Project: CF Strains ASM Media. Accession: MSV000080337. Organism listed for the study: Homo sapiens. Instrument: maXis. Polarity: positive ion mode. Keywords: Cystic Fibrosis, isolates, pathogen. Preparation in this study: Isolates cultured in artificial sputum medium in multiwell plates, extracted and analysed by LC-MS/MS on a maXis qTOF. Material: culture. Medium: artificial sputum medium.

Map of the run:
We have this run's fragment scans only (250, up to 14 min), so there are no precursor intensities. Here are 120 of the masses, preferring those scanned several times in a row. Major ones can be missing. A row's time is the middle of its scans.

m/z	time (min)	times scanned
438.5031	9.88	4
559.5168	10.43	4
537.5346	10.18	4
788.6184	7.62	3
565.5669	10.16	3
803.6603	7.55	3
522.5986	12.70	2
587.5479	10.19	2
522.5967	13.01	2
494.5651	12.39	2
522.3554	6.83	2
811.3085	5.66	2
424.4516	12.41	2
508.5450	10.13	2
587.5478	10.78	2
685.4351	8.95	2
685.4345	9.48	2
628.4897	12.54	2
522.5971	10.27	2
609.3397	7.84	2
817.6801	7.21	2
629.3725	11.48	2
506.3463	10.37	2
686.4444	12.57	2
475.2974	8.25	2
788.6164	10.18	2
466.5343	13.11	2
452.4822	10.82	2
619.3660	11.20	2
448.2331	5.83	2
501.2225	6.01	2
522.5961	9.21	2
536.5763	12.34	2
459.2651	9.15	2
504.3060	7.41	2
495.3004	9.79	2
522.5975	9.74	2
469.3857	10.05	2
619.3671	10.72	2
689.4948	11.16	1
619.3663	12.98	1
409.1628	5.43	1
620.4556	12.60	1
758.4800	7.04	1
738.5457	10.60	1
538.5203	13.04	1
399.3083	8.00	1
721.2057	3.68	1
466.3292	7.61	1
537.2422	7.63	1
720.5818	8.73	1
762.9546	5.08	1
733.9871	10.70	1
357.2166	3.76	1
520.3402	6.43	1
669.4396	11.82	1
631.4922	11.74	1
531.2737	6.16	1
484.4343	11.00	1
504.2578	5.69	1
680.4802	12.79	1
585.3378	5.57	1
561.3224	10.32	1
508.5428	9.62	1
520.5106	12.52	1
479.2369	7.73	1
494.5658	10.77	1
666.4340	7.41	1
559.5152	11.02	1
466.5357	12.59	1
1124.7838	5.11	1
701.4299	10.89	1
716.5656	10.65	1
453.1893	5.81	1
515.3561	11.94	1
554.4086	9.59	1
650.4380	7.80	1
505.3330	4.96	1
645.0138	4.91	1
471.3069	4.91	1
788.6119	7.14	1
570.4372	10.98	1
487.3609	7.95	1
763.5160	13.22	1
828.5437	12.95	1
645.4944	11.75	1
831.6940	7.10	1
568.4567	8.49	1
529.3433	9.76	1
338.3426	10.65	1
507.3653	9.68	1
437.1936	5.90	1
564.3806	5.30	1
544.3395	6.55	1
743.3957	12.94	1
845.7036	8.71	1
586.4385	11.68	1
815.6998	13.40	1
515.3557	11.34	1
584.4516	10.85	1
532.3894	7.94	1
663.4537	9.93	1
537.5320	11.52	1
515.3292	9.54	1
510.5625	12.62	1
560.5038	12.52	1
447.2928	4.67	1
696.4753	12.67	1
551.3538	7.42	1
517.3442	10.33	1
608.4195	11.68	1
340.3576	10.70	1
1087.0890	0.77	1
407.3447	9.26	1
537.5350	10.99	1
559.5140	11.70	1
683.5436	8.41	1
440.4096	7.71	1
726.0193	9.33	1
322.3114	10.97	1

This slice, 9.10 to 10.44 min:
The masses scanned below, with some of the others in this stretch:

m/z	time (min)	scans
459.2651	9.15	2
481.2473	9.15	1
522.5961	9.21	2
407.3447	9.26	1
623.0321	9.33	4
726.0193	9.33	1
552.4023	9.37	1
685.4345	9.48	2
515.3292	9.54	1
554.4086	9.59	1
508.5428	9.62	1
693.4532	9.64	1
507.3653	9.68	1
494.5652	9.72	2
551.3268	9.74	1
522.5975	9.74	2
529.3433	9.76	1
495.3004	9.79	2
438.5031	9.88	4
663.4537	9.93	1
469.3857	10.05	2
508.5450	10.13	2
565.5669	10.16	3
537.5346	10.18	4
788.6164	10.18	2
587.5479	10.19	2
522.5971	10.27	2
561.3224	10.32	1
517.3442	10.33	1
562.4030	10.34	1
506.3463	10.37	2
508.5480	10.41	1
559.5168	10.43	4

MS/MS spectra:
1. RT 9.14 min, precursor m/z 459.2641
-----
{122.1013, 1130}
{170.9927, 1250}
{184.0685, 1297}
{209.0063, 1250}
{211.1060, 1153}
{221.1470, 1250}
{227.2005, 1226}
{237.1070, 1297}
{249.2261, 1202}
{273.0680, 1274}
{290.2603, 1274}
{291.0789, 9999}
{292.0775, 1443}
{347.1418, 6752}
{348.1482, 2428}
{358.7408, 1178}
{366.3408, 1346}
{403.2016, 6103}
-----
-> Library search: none. No confident formula. Neutral losses: C4H8 to 403.2016.

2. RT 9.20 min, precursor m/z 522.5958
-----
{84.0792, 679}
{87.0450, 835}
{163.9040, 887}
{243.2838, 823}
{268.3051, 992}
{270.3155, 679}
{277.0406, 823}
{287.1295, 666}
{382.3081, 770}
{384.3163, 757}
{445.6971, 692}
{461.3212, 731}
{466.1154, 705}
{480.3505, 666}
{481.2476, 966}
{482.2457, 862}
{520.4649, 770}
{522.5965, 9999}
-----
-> Ion formula probably C36H76N+. A better scan would help confirm this.

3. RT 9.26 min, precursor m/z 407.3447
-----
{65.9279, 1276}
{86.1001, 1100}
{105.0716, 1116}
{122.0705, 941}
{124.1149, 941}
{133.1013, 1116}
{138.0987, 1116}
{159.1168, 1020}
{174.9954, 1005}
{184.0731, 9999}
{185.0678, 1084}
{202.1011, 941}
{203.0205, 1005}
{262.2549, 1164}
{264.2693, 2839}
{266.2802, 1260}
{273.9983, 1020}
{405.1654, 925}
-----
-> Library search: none. No confident formula. By mass alone: 159.1168 C12H15+, 133.1013 C10H13+.

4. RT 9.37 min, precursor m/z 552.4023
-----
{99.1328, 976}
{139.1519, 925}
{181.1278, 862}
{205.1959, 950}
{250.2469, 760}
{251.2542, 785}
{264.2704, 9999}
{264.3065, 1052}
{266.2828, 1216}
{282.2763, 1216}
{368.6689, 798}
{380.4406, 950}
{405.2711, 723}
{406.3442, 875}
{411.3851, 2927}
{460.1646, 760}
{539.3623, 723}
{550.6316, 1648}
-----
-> Ion formula probably C28H59NO7P+. A better scan would help confirm this.
Assigned peaks: m/z 205.1959 C15H25+ | m/z 264.2704 C18H34N+ | m/z 266.2828 C18H36N+ | m/z 406.3442 C22H49NO3P+ | m/z 411.3851 C26H51O3+

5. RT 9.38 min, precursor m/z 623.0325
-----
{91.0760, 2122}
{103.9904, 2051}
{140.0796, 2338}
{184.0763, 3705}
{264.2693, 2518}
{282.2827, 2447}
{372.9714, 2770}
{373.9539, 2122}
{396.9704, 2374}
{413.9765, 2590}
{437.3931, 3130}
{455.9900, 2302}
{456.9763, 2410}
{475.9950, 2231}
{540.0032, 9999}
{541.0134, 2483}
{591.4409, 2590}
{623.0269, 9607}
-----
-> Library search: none. No confident formula. By mass alone: 91.0760 C4H11O2+.

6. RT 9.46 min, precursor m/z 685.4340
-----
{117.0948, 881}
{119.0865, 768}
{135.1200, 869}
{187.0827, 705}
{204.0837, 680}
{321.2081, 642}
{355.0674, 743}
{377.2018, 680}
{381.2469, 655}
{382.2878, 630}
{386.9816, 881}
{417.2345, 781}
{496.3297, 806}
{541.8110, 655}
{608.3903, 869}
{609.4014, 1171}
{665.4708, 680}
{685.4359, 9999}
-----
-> The ion is C42H63NaO4P+. This ion alone may not settle the call.

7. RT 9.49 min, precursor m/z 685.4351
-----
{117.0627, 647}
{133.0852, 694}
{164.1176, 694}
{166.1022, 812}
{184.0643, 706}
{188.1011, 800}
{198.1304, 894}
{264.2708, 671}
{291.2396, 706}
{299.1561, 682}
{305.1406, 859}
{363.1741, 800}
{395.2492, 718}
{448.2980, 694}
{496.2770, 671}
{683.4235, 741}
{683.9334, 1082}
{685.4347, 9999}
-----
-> The ion is C42H63NaO4P+. This ion alone may not settle the call.

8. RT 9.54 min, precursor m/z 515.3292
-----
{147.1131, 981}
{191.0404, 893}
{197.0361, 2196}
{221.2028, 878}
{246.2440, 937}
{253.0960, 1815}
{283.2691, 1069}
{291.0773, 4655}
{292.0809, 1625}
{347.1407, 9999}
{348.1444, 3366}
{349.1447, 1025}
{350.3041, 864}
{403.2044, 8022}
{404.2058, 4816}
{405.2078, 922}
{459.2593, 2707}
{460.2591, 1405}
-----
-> Ion formula probably C31H48O4P+. A better scan would help confirm this.
Assigned peaks: m/z 197.0361 C9H10O3P+ | m/z 291.0773 C15H16O4P+ | m/z 347.1407 C19H24O4P+ | m/z 403.2044 C23H32O4P+

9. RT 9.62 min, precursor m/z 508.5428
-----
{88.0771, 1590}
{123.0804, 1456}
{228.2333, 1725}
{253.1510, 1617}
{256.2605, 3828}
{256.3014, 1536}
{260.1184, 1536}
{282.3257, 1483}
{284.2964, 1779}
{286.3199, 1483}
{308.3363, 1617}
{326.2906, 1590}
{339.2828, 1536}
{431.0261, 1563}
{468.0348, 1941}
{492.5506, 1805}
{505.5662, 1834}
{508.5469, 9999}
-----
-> Ion formula probably C34H70NO+. A better scan would help confirm this. Much of the strong signal is not assigned to this ion.

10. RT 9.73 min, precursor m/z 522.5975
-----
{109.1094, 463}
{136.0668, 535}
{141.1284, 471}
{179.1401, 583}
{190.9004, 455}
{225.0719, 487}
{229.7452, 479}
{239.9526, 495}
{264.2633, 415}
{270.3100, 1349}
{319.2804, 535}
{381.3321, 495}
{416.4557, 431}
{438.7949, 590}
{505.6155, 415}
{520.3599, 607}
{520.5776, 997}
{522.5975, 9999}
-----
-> Ion formula probably C36H76N+.

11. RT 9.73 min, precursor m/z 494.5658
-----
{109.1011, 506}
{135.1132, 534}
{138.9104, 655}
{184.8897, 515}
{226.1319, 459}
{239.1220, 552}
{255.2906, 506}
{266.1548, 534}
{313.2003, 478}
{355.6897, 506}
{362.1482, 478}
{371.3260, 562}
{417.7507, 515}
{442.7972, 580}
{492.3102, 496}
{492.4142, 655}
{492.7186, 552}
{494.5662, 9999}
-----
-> Ion formula probably C34H72N+.

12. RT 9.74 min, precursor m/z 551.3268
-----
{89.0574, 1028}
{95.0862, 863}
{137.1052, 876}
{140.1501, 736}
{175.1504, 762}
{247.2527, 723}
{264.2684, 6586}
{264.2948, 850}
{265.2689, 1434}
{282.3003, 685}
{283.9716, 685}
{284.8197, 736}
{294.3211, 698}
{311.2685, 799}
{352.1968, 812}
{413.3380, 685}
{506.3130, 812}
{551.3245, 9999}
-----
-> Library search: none. No confident formula. By mass alone: 95.0862 C7H11+.

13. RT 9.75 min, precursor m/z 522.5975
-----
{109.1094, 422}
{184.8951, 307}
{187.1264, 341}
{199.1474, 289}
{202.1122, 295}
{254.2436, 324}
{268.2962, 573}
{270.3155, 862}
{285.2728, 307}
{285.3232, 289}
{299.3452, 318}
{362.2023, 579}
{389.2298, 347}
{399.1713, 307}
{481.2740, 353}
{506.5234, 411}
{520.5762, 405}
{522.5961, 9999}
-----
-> The ion is C36H76N+.

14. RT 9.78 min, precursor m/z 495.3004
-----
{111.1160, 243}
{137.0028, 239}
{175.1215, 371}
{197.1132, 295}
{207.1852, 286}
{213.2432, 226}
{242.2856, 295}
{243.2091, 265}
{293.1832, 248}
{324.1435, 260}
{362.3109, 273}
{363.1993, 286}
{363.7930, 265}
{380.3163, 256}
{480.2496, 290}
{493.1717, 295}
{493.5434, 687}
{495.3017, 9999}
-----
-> The ion is C29H45NaO3P+. This ion alone may not settle the call.

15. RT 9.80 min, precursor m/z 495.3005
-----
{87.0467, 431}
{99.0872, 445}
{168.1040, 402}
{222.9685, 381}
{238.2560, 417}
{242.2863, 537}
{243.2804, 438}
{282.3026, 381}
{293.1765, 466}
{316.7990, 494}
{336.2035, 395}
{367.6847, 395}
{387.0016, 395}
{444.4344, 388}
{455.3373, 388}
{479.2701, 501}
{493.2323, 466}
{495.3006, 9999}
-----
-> Ion formula probably C31H40N2NaO2+. This ion alone may not settle the call.

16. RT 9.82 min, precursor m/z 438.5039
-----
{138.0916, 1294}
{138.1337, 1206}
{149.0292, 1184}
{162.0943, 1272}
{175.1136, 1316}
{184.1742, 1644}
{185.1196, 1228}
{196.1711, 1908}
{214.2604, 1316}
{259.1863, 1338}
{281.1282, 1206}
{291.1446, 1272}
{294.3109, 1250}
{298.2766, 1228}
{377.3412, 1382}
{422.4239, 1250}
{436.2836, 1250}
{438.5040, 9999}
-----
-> Ion formula probably C30H64N+. A better scan would help confirm this. Much of the strong signal is not assigned to this ion.

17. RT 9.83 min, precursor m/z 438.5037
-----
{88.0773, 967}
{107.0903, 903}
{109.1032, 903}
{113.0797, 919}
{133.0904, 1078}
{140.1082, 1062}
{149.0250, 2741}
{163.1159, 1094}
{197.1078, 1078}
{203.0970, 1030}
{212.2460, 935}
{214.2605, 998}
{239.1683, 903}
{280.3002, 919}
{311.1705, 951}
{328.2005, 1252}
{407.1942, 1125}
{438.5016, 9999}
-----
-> Ion formula probably C30H64N+.

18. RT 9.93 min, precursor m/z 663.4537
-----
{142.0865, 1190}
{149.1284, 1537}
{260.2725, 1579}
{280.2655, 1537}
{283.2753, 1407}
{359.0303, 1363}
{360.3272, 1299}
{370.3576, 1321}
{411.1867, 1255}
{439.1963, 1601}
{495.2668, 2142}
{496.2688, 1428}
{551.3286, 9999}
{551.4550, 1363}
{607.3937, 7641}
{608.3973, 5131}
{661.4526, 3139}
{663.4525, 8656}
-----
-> Ion C42H64O4P+, likely [M+H]+ of C42H63O4P; structure open.

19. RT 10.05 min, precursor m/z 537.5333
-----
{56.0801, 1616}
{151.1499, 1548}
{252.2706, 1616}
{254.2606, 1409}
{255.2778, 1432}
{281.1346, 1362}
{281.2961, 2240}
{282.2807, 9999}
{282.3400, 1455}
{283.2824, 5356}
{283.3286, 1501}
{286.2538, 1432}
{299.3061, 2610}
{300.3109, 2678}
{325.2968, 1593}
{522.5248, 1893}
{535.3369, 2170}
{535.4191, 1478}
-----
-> Ion formula probably C34H69N2O2+. A better scan would help confirm this.

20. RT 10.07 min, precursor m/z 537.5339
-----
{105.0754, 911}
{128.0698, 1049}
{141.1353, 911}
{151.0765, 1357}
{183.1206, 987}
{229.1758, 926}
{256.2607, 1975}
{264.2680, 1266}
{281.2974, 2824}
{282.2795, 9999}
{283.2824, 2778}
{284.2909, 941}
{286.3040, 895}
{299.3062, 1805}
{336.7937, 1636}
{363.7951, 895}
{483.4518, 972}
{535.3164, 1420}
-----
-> Ion formula probably C34H69N2O2+.
Assigned peaks: m/z 128.0698 C6H10NO2+ | m/z 151.0765 C9H11O2+ | m/z 264.2680 C18H34N+ | m/z 281.2974 C18H37N2+ | m/z 282.2795 C18H36NO+ | m/z 299.3062 C18H39N2O+
Candidates for C34H68N2O2 [M+H]+, with the chance of each: 0.20 N-[2-(hexadecanoylamino)ethyl]hexadecanamide, CCCCCCCCCCCCCCCC(=O)NCCNC(=O)CCCCCCCCCCCCCCC | 0.80 none of these

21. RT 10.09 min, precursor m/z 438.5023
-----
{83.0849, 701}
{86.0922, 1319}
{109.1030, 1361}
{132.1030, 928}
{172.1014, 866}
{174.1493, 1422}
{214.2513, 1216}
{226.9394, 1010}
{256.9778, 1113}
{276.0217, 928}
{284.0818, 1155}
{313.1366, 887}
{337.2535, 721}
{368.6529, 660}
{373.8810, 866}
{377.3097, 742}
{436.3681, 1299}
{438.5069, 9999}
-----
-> Ion formula probably C30H64N+. A better scan would help confirm this.

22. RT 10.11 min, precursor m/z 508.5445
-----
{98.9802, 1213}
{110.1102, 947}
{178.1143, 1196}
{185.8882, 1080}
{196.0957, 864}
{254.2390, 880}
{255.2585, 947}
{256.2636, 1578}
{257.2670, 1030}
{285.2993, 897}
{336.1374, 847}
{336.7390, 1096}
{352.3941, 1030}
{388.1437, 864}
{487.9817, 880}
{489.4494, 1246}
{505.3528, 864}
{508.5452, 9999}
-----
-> Ion formula probably C34H70NO+.

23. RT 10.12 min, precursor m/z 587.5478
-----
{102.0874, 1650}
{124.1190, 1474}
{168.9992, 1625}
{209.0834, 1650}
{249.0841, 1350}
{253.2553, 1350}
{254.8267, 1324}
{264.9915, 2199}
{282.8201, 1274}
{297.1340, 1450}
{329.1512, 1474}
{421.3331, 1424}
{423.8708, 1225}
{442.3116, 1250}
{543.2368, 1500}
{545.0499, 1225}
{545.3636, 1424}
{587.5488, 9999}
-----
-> The ion is C36H72N2NaO2+. This ion alone may not settle the call. Much of the strong signal is not assigned to this ion.

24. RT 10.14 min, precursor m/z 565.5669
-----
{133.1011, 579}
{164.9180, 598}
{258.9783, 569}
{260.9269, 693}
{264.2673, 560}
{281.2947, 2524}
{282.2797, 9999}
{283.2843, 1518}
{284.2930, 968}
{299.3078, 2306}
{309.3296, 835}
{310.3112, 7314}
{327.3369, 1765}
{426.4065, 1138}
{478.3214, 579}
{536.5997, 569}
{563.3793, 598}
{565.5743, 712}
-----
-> [M+H]+ of C36H72N2O2; a weak lead is N-[2-(hexadecanoylamino)ethyl]octadecanamide, CCCCCCCCCCCCCCCCCC(=O)NCCNC(=O)CCCCCCCCCCCCCCC or something close to it.
Assigned peaks: m/z 133.1011 C10H13+ | m/z 264.2673 C18H34N+ | m/z 281.2947 C18H37N2+ | m/z 282.2797 C18H36NO+ | m/z 284.2930 C18H38NO+ | m/z 299.3078 C18H39N2O+ | m/z 310.3112 C20H40NO+ | m/z 327.3369 C20H43N2O+

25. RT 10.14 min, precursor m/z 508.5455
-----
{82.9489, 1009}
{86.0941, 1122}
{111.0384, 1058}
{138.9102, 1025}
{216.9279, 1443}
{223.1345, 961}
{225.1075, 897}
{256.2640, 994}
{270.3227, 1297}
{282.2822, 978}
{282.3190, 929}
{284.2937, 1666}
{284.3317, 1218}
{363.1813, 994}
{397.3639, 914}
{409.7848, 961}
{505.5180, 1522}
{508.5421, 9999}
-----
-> Ion formula probably C34H70NO+.

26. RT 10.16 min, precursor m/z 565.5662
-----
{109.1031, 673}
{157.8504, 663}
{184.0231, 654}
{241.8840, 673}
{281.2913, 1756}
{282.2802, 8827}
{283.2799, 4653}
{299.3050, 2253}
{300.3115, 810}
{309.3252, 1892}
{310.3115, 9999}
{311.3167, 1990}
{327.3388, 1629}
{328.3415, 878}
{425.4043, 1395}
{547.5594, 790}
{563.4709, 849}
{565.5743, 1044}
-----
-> Ion C36H73N2O2+, likely [M+H]+ of C36H72N2O2; structure open.
Assigned peaks: m/z 282.2802 C18H36NO+ | m/z 299.3050 C18H39N2O+ | m/z 309.3252 C20H41N2+ | m/z 310.3115 C20H40NO+ | m/z 327.3388 C20H43N2O+ | m/z 547.5594 C36H71N2O+ loss of H2O
Candidates for C36H72N2O2 [M+H]+, with the chance of each: 0.29 N-[2-(hexadecanoylamino)ethyl]octadecanamide, CCCCCCCCCCCCCCCCCC(=O)NCCNC(=O)CCCCCCCCCCCCCCC | 0.13 N-[4-(hexadecanoylamino)butyl]hexadecanamide, CCCCCCCCCCCCCCCC(=O)NCCCCNC(=O)CCCCCCCCCCCCCCC | 0.58 none of these

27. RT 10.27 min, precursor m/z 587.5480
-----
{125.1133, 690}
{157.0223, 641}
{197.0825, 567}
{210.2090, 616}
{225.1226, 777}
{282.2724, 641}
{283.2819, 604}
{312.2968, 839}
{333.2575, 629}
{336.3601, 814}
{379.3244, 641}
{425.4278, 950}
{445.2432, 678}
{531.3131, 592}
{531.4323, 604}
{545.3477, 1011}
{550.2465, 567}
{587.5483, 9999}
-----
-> Elutes with scan 24, and together they fit one molecule, C36H72N2O2, as [M+H]+ there and [M+Na]+ here. The ion is then C36H72N2NaO2+.

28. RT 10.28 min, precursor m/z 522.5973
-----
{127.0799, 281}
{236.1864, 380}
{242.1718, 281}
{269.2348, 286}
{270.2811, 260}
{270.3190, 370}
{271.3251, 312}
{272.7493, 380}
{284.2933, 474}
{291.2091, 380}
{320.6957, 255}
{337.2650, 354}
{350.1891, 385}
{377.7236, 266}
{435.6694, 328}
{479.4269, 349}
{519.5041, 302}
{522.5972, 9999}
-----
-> Ion formula probably C36H76N+.

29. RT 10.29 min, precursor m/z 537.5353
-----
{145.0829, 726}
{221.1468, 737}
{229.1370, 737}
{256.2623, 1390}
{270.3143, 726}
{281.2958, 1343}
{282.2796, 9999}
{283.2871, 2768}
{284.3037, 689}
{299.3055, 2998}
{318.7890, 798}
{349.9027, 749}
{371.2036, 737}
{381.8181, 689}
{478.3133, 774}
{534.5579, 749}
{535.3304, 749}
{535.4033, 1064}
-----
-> Ion C34H69N2O2+, likely [M+H]+ of C34H68N2O2; structure open.
Assigned peaks: m/z 256.2623 C16H34NO+ | m/z 270.3143 C18H40N+ | m/z 281.2958 C18H37N2+ | m/z 282.2796 C18H36NO+ | m/z 299.3055 C18H39N2O+
Candidates for C34H68N2O2 [M+H]+, with the chance of each: 0.38 N-[2-(hexadecanoylamino)ethyl]hexadecanamide, CCCCCCCCCCCCCCCC(=O)NCCNC(=O)CCCCCCCCCCCCCCC | 0.05 2-hexyl-N-[2-(2-hexyldecanoylamino)ethyl]decanamide, CCCCCCCCC(CCCCCC)C(=O)NCCNC(=O)C(CCCCCC)CCCCCCCC | 0.57 none of these

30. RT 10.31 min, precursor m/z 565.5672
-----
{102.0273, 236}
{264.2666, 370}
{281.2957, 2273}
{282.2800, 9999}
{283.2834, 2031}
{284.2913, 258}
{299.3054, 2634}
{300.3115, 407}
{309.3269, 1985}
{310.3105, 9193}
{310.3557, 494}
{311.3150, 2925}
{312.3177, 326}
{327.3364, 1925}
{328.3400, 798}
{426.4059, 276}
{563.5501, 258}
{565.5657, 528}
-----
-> Likely N-[2-(hexadecanoylamino)ethyl]octadecanamide, CCCCCCCCCCCCCCCCCC(=O)NCCNC(=O)CCCCCCCCCCCCCCC or a close isomer (C36H72N2O2, [M+H]+).
Assigned peaks: m/z 281.2957 C18H37N2+ | m/z 282.2800 C18H36NO+ | m/z 299.3054 C18H39N2O+ | m/z 309.3269 C20H41N2+ | m/z 310.3105 C20H40NO+ | m/z 327.3364 C20H43N2O+ | m/z 565.5657 precursor

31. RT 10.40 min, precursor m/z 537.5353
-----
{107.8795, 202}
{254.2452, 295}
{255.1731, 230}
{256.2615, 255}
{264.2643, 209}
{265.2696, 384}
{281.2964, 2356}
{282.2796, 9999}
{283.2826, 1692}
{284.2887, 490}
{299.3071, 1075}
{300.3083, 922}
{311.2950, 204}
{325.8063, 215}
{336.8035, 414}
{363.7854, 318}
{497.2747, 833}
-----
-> Ion C34H69N2O2+, likely [M+H]+ of C34H68N2O2; structure open. A better scan would help confirm this.
Assigned peaks: m/z 281.2964 C18H37N2+ | m/z 282.2796 C18H36NO+ | m/z 299.3071 C18H39N2O+
Candidates for C34H68N2O2 [M+H]+, with the chance of each: 0.21 N-[2-(hexadecanoylamino)ethyl]hexadecanamide, CCCCCCCCCCCCCCCC(=O)NCCNC(=O)CCCCCCCCCCCCCCC | 0.03 2-hexyl-N-[2-(2-hexyldecanoylamino)ethyl]decanamide, CCCCCCCCC(CCCCCC)C(=O)NCCNC(=O)C(CCCCCC)CCCCCCCC | 0.76 none of these

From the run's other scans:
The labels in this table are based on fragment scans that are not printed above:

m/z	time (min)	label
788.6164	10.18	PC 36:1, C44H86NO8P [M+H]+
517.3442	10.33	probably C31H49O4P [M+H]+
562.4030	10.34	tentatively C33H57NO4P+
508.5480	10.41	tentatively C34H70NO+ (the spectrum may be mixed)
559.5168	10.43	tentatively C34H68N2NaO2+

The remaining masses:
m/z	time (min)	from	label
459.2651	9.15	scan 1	unlabelled
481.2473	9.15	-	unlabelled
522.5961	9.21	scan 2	tentatively C36H76N+
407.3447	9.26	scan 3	unlabelled
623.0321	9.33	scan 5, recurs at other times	unlabelled (perhaps background, or a peak's tail)
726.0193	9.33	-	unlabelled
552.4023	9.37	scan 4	tentatively C28H59NO7P+
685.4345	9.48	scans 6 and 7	probably C42H63NaO4P+
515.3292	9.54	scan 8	tentatively C31H48O4P+
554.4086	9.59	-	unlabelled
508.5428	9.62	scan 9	tentatively C34H70NO+ (the spectrum may be mixed)
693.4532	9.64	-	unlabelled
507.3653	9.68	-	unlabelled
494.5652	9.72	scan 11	tentatively C34H72N+
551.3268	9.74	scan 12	unlabelled
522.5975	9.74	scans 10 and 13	tentatively C36H76N+
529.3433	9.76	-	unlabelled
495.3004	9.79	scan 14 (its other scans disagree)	probably C29H45NaO3P+
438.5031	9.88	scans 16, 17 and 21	tentatively C30H64N+ (the spectrum may be mixed)
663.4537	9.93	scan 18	probably C42H63O4P [M+H]+
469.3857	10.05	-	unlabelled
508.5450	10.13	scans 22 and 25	tentatively C34H70NO+
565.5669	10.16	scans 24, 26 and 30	likely N-[2-(hexadecanoylamino)ethyl]octadecanamide or an isomer, C36H72N2O2 [M+H]+, usually a lab contaminant
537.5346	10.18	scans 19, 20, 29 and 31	probably C34H68N2O2 [M+H]+
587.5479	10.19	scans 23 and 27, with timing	probably [M+Na]+ of the molecule that gives 565.5669 (likely N-[2-(hexadecanoylamino)ethyl]octadecanamide or an isomer), usually a lab contaminant
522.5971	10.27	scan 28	tentatively C36H76N+
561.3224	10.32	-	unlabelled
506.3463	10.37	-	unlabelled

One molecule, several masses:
- At 10.16 min, 2 masses probably come from one molecule, likely N-[2-(hexadecanoylamino)ethyl]octadecanamide or an isomer (C36H72N2O2), usually a lab contaminant: 565.5669 [M+H]+ and 587.5479 [M+Na]+.